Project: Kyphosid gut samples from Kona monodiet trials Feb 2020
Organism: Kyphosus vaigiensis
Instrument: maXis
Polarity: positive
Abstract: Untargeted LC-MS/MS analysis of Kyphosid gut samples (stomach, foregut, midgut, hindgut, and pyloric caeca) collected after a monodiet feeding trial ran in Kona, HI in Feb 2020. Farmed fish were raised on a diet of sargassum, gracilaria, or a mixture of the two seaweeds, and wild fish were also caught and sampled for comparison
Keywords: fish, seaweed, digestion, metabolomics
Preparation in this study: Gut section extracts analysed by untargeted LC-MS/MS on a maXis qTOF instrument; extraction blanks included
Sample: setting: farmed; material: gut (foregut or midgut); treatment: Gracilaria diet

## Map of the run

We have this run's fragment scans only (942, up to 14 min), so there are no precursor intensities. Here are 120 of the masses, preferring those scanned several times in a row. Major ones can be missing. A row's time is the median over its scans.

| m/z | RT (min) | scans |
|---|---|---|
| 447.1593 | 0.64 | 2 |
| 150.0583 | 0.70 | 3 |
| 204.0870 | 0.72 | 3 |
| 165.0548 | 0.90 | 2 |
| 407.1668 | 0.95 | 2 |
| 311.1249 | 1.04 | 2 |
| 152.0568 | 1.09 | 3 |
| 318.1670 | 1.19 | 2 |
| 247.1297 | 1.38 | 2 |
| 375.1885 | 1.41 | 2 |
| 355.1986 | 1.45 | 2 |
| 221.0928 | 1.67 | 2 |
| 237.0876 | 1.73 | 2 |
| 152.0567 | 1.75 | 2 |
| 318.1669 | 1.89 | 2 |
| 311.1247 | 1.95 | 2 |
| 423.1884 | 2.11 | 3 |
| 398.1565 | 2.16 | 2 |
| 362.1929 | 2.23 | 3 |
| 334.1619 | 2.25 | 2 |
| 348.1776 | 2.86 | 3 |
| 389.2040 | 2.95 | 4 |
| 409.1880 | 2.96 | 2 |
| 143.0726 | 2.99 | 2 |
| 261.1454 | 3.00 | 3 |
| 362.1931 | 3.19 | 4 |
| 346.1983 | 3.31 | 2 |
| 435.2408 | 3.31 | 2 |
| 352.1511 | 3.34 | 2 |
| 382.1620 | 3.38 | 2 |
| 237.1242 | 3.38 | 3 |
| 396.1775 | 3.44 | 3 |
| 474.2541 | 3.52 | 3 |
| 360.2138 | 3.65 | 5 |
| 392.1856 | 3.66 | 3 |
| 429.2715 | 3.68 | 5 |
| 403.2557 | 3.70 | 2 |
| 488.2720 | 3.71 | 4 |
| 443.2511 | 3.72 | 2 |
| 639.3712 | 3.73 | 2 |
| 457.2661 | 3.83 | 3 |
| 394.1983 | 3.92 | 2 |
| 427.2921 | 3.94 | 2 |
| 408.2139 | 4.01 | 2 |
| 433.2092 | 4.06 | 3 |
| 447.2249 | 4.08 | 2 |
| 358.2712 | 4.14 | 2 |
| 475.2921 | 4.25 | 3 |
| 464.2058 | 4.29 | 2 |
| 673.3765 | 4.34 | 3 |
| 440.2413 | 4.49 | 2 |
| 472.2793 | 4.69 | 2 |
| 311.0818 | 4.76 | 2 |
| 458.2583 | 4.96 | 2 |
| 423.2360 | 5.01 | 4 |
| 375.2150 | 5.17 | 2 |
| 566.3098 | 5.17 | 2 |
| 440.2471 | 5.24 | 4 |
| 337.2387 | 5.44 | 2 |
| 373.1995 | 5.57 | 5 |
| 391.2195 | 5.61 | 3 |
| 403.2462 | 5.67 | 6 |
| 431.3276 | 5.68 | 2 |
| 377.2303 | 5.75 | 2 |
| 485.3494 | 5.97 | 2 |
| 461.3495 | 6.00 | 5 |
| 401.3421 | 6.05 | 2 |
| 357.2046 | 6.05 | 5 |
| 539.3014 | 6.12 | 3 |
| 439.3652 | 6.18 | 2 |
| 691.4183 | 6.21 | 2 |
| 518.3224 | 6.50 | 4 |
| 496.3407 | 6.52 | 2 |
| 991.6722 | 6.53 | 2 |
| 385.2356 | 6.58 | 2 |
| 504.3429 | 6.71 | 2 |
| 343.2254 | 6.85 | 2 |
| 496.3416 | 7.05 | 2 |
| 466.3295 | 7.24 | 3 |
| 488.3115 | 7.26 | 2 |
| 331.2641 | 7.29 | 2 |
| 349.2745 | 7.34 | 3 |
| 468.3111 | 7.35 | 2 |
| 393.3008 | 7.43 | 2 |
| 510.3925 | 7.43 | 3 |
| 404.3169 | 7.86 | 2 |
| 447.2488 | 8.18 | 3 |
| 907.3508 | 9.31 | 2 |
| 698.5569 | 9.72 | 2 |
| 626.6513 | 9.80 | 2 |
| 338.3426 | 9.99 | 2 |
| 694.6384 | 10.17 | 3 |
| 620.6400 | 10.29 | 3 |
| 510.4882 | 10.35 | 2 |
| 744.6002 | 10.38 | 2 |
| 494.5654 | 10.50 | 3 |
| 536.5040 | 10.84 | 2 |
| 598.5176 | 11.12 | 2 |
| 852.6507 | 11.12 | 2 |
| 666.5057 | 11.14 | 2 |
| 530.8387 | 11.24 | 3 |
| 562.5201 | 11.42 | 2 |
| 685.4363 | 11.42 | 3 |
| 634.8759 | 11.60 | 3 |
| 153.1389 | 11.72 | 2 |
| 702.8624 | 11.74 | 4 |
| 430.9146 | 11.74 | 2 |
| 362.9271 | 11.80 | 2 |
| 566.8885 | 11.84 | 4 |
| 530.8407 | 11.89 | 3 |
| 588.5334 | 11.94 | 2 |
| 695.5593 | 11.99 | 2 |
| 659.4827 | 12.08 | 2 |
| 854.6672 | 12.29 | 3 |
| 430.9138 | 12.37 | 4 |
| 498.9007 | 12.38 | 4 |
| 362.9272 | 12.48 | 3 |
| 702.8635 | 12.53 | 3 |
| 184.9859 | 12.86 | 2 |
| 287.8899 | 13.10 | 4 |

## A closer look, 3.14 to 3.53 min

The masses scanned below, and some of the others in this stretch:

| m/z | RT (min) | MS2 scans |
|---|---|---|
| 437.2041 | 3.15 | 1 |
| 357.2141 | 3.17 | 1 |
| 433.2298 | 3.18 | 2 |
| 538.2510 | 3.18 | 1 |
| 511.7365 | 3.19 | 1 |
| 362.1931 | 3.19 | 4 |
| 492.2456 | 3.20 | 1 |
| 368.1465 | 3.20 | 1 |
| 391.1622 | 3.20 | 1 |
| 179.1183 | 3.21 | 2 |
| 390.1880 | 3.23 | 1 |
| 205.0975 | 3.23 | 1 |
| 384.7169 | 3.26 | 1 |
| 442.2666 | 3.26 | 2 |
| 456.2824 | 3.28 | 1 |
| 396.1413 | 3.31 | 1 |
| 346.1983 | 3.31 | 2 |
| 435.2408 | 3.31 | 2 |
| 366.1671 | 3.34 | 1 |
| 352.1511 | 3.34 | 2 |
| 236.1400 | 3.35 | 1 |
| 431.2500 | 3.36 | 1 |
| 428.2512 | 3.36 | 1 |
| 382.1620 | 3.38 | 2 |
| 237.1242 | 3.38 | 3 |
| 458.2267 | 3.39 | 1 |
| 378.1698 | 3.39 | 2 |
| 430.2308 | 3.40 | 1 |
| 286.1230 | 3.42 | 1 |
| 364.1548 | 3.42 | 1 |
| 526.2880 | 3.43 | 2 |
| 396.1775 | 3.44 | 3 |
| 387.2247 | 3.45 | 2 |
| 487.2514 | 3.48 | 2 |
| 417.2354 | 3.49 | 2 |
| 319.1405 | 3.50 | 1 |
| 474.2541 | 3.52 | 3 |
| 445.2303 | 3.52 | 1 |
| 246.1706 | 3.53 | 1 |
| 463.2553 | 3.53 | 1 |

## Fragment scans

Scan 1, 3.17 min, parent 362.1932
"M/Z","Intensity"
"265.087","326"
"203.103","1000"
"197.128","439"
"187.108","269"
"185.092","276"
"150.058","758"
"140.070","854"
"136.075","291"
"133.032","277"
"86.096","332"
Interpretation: Fragments: 197.128 C10H17N2O2+, 140.070 C7H10NO2+. C15H28N3O7+; most likely C15H27N3O7 as [M+H]+. No structure assigned.

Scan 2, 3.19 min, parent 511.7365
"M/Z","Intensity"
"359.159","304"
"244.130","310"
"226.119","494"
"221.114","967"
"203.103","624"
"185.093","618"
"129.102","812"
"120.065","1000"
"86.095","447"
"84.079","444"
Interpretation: Low-mass fragments fit 129.102 C6H13N2O+, 120.065 C4H10NO3+.

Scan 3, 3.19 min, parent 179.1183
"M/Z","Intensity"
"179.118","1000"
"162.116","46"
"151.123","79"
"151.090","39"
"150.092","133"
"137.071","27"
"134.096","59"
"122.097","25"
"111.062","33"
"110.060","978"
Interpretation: Fragment formulas: 151.123 C9H15N2+, 150.092 C9H12NO+, 110.060 C6H8NO+. The ion is C10H15N2O+. Class: Pyridines and derivatives.

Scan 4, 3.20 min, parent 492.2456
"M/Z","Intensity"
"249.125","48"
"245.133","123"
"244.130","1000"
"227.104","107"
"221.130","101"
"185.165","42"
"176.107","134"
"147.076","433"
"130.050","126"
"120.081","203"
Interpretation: Peaks explained: 244.130 C10H18N3O4+, 176.107 C11H14NO+, 147.076 C5H11N2O3+, 120.081 C8H10N+. C23H34N5O7+; most likely C23H33N5O7 as [M+H]+. No structure assigned.
Structure candidates for C23H33N5O7 [M+H]+, most likely first:
CC(O)C(N)C(=O)NC(Cc1ccccc1)C(=O)N1CCCC1C(=O)NC(CCC(N)=O)C(=O)O (in silico), p=15%
something else, p=85%

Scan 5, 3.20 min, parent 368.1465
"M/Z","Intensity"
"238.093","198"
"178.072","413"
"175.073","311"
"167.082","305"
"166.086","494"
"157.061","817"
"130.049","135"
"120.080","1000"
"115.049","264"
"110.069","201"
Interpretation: Assigned product ions: 167.082 C8H11N2O2+, 166.086 C9H12NO2+, 157.061 C6H9N2O3+, 130.049 C5H8NO3+, 120.080 C8H10N+, 115.049 C4H7N2O2+. [M+H]+ of C16H21N3O7; a weak lead is Ser-Asp-Phe, NC(CO)C(=O)NC(CC(=O)O)C(=O)NC(Cc1ccccc1)C(=O)O or something close to it.

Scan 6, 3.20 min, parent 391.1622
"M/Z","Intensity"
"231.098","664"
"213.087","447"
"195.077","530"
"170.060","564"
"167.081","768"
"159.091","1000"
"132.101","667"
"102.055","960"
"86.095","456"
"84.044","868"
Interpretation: Peaks explained: 159.091 C10H11N2+, 102.055 C4H8NO2+, 84.044 C4H6NO+. C18H23N4O6+; most likely C18H22N4O6 as [M+H]+. No structure assigned.
Structure candidates for C18H22N4O6 [M+H]+, most likely first:
NC(CCC(=O)O)C(=O)NC(Cc1c[nH]c2ccccc12)C(=O)NCC(=O)O, p=19%
NCC(=O)NC(Cc1c[nH]c2ccccc12)C(=O)NC(CCC(=O)O)C(=O)O, p=12%
NC(Cc1c[nH]c2ccccc12)C(=O)NC(CCC(=O)O)C(=O)NCC(=O)O, p=11%
NC(CCC(=O)O)C(=O)NCC(=O)NC(Cc1c[nH]c2ccccc12)C(=O)O, p=7%
something else, p=51%

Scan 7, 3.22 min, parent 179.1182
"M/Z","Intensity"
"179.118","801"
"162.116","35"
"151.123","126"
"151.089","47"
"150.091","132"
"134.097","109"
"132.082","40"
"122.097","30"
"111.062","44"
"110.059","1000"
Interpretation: Assigned ions: 151.123 C9H15N2+, 150.091 C9H12NO+, 110.059 C6H8NO+. The ion is C10H15N2O+. Class: Pyridines and derivatives.

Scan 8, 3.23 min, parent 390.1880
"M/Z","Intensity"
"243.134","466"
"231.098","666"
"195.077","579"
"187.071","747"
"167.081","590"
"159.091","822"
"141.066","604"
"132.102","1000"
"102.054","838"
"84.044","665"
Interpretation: Fragment formulas: 187.071 C7H11N2O4+, 159.091 C10H11N2+, 132.102 C6H14NO2+, 102.054 C4H8NO2+. [M+H]+ of C16H27N3O8; a weak lead is Glu-Glu-Ile, CCC(C)C(NC(=O)C(CCC(=O)O)NC(=O)C(N)CCC(=O)O)C(=O)O or something close to it.

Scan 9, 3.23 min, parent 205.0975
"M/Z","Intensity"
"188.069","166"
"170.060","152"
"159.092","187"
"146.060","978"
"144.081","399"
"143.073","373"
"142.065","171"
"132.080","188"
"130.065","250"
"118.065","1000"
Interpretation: The precursor loses C2H5NO2 (glycine) to 130.065. Characteristic ions: 130.065 indolylmethyl (quinolinium). Putatively Tryptophan (C11H12N2O2, [M+H]+): NC(Cc1c[nH]c2ccccc12)C(=O)O. Class: Indoles and derivatives.

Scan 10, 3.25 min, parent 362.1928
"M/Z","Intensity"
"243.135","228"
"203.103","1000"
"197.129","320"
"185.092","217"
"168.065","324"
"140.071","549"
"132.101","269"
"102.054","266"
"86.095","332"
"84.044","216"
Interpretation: Fragments: 203.103 C8H15N2O4+, 168.065 C8H10NO3+, 140.071 C7H10NO2+. C15H28N3O7+; most likely C15H27N3O7 as [M+H]+. No structure assigned.
Structure candidates for C15H27N3O7 [M+H]+, most likely first:
Thr-Glu-Leu, CC(C)CC(NC(=O)C(CCC(=O)O)NC(=O)C(N)C(C)O)C(=O)O, p=16%
Thr-Glu-Ile, CCC(C)C(NC(=O)C(CCC(=O)O)NC(=O)C(N)C(C)O)C(=O)O, p=14%
something else, p=70%

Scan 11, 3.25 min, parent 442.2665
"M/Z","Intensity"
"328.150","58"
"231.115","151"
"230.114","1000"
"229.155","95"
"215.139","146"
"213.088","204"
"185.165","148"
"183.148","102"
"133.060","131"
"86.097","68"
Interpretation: C20H36N5O6+; most likely C20H35N5O6 as [M+H]+. No structure assigned.
Structure candidates for C20H35N5O6 [M+H]+, most likely first:
CCC(C)C(N)C(=O)NC(C(=O)N1CCCC1C(=O)NC(CC(N)=O)C(=O)O)C(C)C (in silico), p=10%
CC(C)CC(N)C(=O)NC(C(=O)N1CCCC1C(=O)NC(CC(N)=O)C(=O)O)C(C)C (in silico), p=7%
something else, p=83%

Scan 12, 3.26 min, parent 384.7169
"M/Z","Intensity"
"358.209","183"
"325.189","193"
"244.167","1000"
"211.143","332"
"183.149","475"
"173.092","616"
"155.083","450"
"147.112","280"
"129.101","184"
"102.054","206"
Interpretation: Low-mass fragments fit 147.112 C6H15N2O2+, 102.054 C4H8NO2+.

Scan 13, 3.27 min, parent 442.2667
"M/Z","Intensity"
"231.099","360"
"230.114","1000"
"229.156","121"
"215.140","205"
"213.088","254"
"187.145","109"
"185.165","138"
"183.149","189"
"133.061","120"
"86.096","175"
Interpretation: C20H36N5O6+; most likely C20H35N5O6 as [M+H]+. No structure assigned. A better scan would help confirm this.
Structure candidates for C20H35N5O6 [M+H]+, most likely first:
CCC(C)C(N)C(=O)NC(C(=O)N1CCCC1C(=O)NC(CC(N)=O)C(=O)O)C(C)C (in silico), p=9%
CC(C)CC(N)C(=O)NC(C(=O)N1CCCC1C(=O)NC(CC(N)=O)C(=O)O)C(C)C (in silico), p=6%
something else, p=85%

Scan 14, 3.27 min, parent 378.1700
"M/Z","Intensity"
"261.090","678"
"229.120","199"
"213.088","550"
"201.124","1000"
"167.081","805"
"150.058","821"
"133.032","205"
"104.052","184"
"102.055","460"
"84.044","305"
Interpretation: Peaks explained: 201.124 C9H17N2O3+, 167.081 C8H11N2O2+, 150.058 C5H12NO2S+. C15H28N3O6S+; most likely C15H27N3O6S as [M+H]+. No structure assigned.
Structure candidates for C15H27N3O6S [M+H]+, most likely first:
Val-Glu-Met, CSCCC(NC(=O)C(CCC(=O)O)NC(=O)C(N)C(C)C)C(=O)O, p=44%
Glu-Val-Met, CSCCC(NC(=O)C(NC(=O)C(N)CCC(=O)O)C(C)C)C(=O)O, p=3%
something else, p=53%

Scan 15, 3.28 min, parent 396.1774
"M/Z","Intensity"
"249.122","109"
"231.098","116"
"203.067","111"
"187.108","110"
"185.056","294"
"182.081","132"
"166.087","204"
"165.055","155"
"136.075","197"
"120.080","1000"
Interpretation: Peaks explained: 231.098 C9H15N2O5+, 203.067 C7H11N2O5+, 187.108 C8H15N2O3+, 182.081 C9H12NO3+, 136.075 C8H10NO+, 120.080 C8H10N+. C18H26N3O7+; most likely C18H25N3O7 as [M+H]+. No structure assigned.
Structure candidates for C18H25N3O7 [M+H]+, most likely first:
Phe-Glu-Thr, CC(O)C(NC(=O)C(CCC(=O)O)NC(=O)C(N)Cc1ccccc1)C(=O)O, p=6%
Glu-Phe-Thr, CC(O)C(NC(=O)C(Cc1ccccc1)NC(=O)C(N)CCC(=O)O)C(=O)O, p=5%
something else, p=89%

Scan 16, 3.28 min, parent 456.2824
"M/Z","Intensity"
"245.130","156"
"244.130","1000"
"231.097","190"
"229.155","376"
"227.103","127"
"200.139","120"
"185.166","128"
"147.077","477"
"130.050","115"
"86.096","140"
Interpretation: Assigned product ions: 231.097 C9H15N2O5+, 229.155 C11H21N2O3+, 147.077 C5H11N2O3+. Tentative composition C21H38N5O6+.
Structure candidates for C21H37N5O6 [M+H]+, most likely first:
CC(C)CC(N)C(=O)NC(C(=O)N1CCCC1C(=O)NC(CCC(N)=O)C(=O)O)C(C)C (in silico), p=4%
CC(C)CC(NC(=O)C(N)C(C)C)C(=O)N1CCCC1C(=O)NC(CCC(N)=O)C(=O)O (in silico), p=3%
CCC(C)C(N)C(=O)NC(C(=O)N1CCCC1C(=O)NC(CCC(N)=O)C(=O)O)C(C)C (in silico), p=3%
something else, p=90%

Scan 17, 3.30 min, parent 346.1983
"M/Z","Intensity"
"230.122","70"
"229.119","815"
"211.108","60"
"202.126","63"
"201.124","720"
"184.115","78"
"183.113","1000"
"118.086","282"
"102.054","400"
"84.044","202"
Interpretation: Assigned product ions: 229.119 C10H17N2O4+, 183.113 C9H15N2O2+, 102.054 C4H8NO2+. [M+H]+ of C15H27N3O6; a weak lead is Glu-Val-Val, CC(C)C(NC(=O)C(NC(=O)C(N)CCC(=O)O)C(C)C)C(=O)O or something close to it.

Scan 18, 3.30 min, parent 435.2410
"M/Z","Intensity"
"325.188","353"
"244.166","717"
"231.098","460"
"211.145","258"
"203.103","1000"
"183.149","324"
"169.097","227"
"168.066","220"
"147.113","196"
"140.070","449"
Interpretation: Likely magnesium adduct ion: MgC15H38N3O8Na+.

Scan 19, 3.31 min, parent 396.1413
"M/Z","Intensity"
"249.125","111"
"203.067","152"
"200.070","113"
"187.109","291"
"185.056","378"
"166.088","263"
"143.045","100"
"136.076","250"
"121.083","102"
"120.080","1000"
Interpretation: Assigned product ions: 185.056 C7H9N2O4+, 120.080 C8H10N+. Likely Asp-Asp-Phe, NC(CC(=O)O)C(=O)NC(CC(=O)O)C(=O)NC(Cc1ccccc1)C(=O)O or a close isomer (C17H21N3O8, [M+H]+).

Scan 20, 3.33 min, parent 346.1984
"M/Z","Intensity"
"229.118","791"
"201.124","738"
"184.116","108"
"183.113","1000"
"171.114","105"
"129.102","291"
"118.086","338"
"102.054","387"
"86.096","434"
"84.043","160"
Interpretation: Peaks explained: 229.118 C10H17N2O4+, 201.124 C9H17N2O3+, 183.113 C9H15N2O2+, 86.096 C5H12N+. [M+H]+ of C15H27N3O6; a weak lead is Glu-Val-Val, CC(C)C(NC(=O)C(NC(=O)C(N)CCC(=O)O)C(C)C)C(=O)O or something close to it.
Structure candidates for C15H27N3O6 [M+H]+, most likely first:
Glu-Val-Val, CC(C)C(NC(=O)C(NC(=O)C(N)CCC(=O)O)C(C)C)C(=O)O, p=37%
something else, p=63%

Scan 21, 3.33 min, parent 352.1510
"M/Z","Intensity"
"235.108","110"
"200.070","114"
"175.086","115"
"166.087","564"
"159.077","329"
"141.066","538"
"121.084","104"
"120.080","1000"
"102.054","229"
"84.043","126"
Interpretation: Assigned product ions: 159.077 C6H11N2O3+, 141.066 C6H9N2O2+, 120.080 C8H10N+. [M+H]+ of C16H21N3O6; a weak lead is Ala-Asp-Phe, CC(N)C(=O)NC(CC(=O)O)C(=O)NC(Cc1ccccc1)C(=O)O or something close to it.

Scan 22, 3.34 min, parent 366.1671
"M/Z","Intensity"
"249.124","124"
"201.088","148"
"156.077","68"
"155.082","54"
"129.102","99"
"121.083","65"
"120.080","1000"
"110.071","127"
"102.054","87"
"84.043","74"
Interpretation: [M+H]+ of C17H23N3O6; a weak lead is Phe-Ala-Glu, CC(NC(=O)C(N)Cc1ccccc1)C(=O)NC(CCC(=O)O)C(=O)O or something close to it.

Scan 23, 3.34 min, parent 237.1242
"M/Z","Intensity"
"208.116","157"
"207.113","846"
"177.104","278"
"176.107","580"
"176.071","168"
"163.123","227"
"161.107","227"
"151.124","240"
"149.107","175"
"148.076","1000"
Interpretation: Losses from the precursor: CH2O to 207.113, C2H2O3 to 163.123, C3H2O3 to 151.124. Peaks explained: 207.113 C11H15N2O2+, 148.076 C9H10NO+. Tentative composition C12H17N2O3+.

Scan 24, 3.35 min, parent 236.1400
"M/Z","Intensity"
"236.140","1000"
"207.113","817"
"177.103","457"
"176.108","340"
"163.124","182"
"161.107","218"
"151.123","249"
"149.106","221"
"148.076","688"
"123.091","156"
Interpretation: Losses from the precursor: C2H5NO2 to 161.107. Tentative composition C12H18N3O2+. A better scan would help confirm this.

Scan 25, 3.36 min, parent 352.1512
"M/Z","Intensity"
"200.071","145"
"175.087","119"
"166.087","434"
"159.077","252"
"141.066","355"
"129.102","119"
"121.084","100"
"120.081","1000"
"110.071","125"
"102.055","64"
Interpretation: Fragments: 141.066 C6H9N2O2+, 120.081 C8H10N+. [M+H]+ of C16H21N3O6; a weak lead is Ala-Asp-Phe, CC(N)C(=O)NC(CC(=O)O)C(=O)NC(Cc1ccccc1)C(=O)O or something close to it.

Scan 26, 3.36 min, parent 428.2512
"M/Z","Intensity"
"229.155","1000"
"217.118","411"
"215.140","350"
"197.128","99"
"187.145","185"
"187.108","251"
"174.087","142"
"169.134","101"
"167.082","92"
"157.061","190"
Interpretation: The ion is C19H34N5O6+. Another ion of the same compound would help confirm this.

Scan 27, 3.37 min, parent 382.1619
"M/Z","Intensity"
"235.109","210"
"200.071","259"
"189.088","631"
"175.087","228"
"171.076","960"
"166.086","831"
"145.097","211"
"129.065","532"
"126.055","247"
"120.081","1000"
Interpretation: Assigned ions: 200.071 C12H10NO2+, 189.088 C7H13N2O4+, 171.076 C7H11N2O3+, 166.086 C9H12NO2+, 129.065 C5H9N2O2+, 120.081 C8H10N+. [M+H]+ of C17H23N3O7; a weak lead is Thr-Asp-Phe, CC(O)C(N)C(=O)NC(CC(=O)O)C(=O)NC(Cc1ccccc1)C(=O)O or something close to it.

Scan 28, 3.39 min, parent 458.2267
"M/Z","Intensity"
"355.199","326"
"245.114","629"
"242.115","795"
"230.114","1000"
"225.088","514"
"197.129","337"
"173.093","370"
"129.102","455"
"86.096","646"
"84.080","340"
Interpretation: Low-mass fragments fit 129.102 C6H13N2O+, 86.096 C5H12N+, 84.080 C5H10N+. Candidate ion formulas, none certain: C22H33N3NaO6+, score 0.10.

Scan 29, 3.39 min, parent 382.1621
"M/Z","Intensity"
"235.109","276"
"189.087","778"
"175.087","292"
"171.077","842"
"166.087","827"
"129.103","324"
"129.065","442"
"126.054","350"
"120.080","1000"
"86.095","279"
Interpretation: Peaks explained: 189.087 C7H13N2O4+, 171.077 C7H11N2O3+, 120.080 C8H10N+. [M+H]+ of C17H23N3O7; a weak lead is Thr-Asp-Phe, CC(O)C(N)C(=O)NC(CC(=O)O)C(=O)NC(Cc1ccccc1)C(=O)O or something close to it.

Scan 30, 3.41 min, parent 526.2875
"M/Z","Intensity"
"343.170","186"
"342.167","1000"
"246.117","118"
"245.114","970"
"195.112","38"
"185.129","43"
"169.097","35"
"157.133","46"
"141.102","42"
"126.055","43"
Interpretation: C24H40N5O8+; most likely C24H39N5O8 as [M+H]+. No structure assigned.

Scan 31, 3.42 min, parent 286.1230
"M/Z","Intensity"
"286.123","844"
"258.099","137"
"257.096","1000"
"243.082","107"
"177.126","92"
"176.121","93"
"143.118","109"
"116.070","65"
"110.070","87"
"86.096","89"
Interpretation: Candidate ion formulas, none certain: C12H20N3O3S+, score 0.63; C20H16NO+, score 0.36. The first would be C12H19N3O3S as [M+H]+. If C12H20N3O3S+: assigned ions: 257.096 C11H17N2O3S+, 143.118 C7H15N2O+, 116.070 C5H10NO2+, 110.070 C5H8N3+, 86.096 C5H12N+.

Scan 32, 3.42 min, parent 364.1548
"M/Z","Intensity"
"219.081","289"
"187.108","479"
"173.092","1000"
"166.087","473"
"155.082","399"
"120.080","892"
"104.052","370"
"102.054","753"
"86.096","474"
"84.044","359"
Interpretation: C14H26N3O6S+; most likely C14H25N3O6S as [M+H]+. No structure assigned. A better scan would help confirm this.

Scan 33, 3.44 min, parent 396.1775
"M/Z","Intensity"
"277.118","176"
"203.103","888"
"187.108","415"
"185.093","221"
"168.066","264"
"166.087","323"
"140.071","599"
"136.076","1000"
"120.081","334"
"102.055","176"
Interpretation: C18H26N3O7+; most likely C18H25N3O7 as [M+H]+. No structure assigned.

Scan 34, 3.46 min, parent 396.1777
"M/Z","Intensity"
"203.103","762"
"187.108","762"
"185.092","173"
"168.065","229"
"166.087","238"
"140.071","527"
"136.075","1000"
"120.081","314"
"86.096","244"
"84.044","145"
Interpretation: Fragment formulas: 187.108 C8H15N2O3+, 140.071 C7H10NO2+, 136.075 C8H10NO+, 120.081 C8H10N+. C18H26N3O7+; most likely C18H25N3O7 as [M+H]+. No structure assigned.

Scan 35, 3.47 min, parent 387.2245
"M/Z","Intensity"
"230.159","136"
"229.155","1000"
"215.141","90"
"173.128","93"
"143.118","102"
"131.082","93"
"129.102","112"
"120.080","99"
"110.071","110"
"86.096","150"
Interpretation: Fragment formulas: 229.155 C11H21N2O3+, 143.118 C7H15N2O+, 129.102 C6H13N2O+, 120.080 C8H10N+, 110.071 C5H8N3+, 86.096 C5H12N+. C17H31N4O6+; most likely C17H30N4O6 as [M+H]+. No structure assigned. Class: Polypeptides.

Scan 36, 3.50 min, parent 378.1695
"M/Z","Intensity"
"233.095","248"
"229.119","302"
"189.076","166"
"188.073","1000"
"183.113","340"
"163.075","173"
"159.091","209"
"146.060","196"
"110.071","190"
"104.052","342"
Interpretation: C15H28N3O6S+; most likely C15H27N3O6S as [M+H]+. No structure assigned. A better scan would help confirm this.
Structure candidates for C15H27N3O6S [M+H]+, most likely first:
Val-Glu-Met, CSCCC(NC(=O)C(CCC(=O)O)NC(=O)C(N)C(C)C)C(=O)O, p=32%
something else, p=68%

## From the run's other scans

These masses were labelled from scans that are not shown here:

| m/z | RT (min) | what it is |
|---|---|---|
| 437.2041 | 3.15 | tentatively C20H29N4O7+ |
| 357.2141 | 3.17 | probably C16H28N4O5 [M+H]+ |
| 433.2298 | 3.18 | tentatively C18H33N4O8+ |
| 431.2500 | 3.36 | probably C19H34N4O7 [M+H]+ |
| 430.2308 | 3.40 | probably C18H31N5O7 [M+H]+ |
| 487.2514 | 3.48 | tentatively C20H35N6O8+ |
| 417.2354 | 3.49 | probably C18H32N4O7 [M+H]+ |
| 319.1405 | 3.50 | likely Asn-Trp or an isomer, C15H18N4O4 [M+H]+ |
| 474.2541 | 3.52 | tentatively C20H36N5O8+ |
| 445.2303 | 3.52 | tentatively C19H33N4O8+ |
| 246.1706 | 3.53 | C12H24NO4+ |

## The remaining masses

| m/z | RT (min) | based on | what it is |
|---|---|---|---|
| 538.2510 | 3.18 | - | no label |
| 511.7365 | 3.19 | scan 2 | no label |
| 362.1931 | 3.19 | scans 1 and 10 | probably C15H27N3O7 [M+H]+ |
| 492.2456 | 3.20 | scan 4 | probably C23H33N5O7 [M+H]+ |
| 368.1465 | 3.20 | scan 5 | tentatively Ser-Asp-Phe or an isomer, C16H21N3O7 [M+H]+ |
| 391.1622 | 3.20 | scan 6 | probably C18H22N4O6 [M+H]+ |
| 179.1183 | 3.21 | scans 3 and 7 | C10H15N2O+ |
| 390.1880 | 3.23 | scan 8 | tentatively Glu-Glu-Ile or an isomer, C16H27N3O8 [M+H]+ |
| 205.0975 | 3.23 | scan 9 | putatively Tryptophan, C11H12N2O2 [M+H]+ |
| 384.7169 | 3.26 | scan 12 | no label |
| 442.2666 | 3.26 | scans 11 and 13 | probably C20H35N5O6 [M+H]+ |
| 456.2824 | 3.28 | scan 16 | tentatively C21H38N5O6+ |
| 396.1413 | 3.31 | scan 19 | likely Asp-Asp-Phe or an isomer, C17H21N3O8 [M+H]+ |
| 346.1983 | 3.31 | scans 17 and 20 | tentatively Glu-Val-Val or an isomer, C15H27N3O6 [M+H]+ |
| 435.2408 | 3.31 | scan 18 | probably a magnesium adduct ion |
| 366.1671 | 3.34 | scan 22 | tentatively Phe-Ala-Glu or an isomer, C17H23N3O6 [M+H]+ |
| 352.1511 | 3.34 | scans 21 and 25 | tentatively Ala-Asp-Phe or an isomer, C16H21N3O6 [M+H]+ |
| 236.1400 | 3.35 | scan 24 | tentatively C12H18N3O2+ |
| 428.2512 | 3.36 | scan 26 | probably C19H34N5O6+ |
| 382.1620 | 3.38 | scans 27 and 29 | tentatively Thr-Asp-Phe or an isomer, C17H23N3O7 [M+H]+ |
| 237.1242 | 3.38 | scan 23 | tentatively C12H17N2O3+ |
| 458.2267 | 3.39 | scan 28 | no label |
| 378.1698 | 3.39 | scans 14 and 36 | probably C15H27N3O6S [M+H]+ |
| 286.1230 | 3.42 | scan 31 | no label |
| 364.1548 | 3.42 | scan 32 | probably C14H25N3O6S [M+H]+ |
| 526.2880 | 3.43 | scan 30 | probably C24H39N5O8 [M+H]+ |
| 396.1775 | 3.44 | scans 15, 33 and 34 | probably C18H25N3O7 [M+H]+ |
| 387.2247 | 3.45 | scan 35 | probably C17H30N4O6 [M+H]+ |
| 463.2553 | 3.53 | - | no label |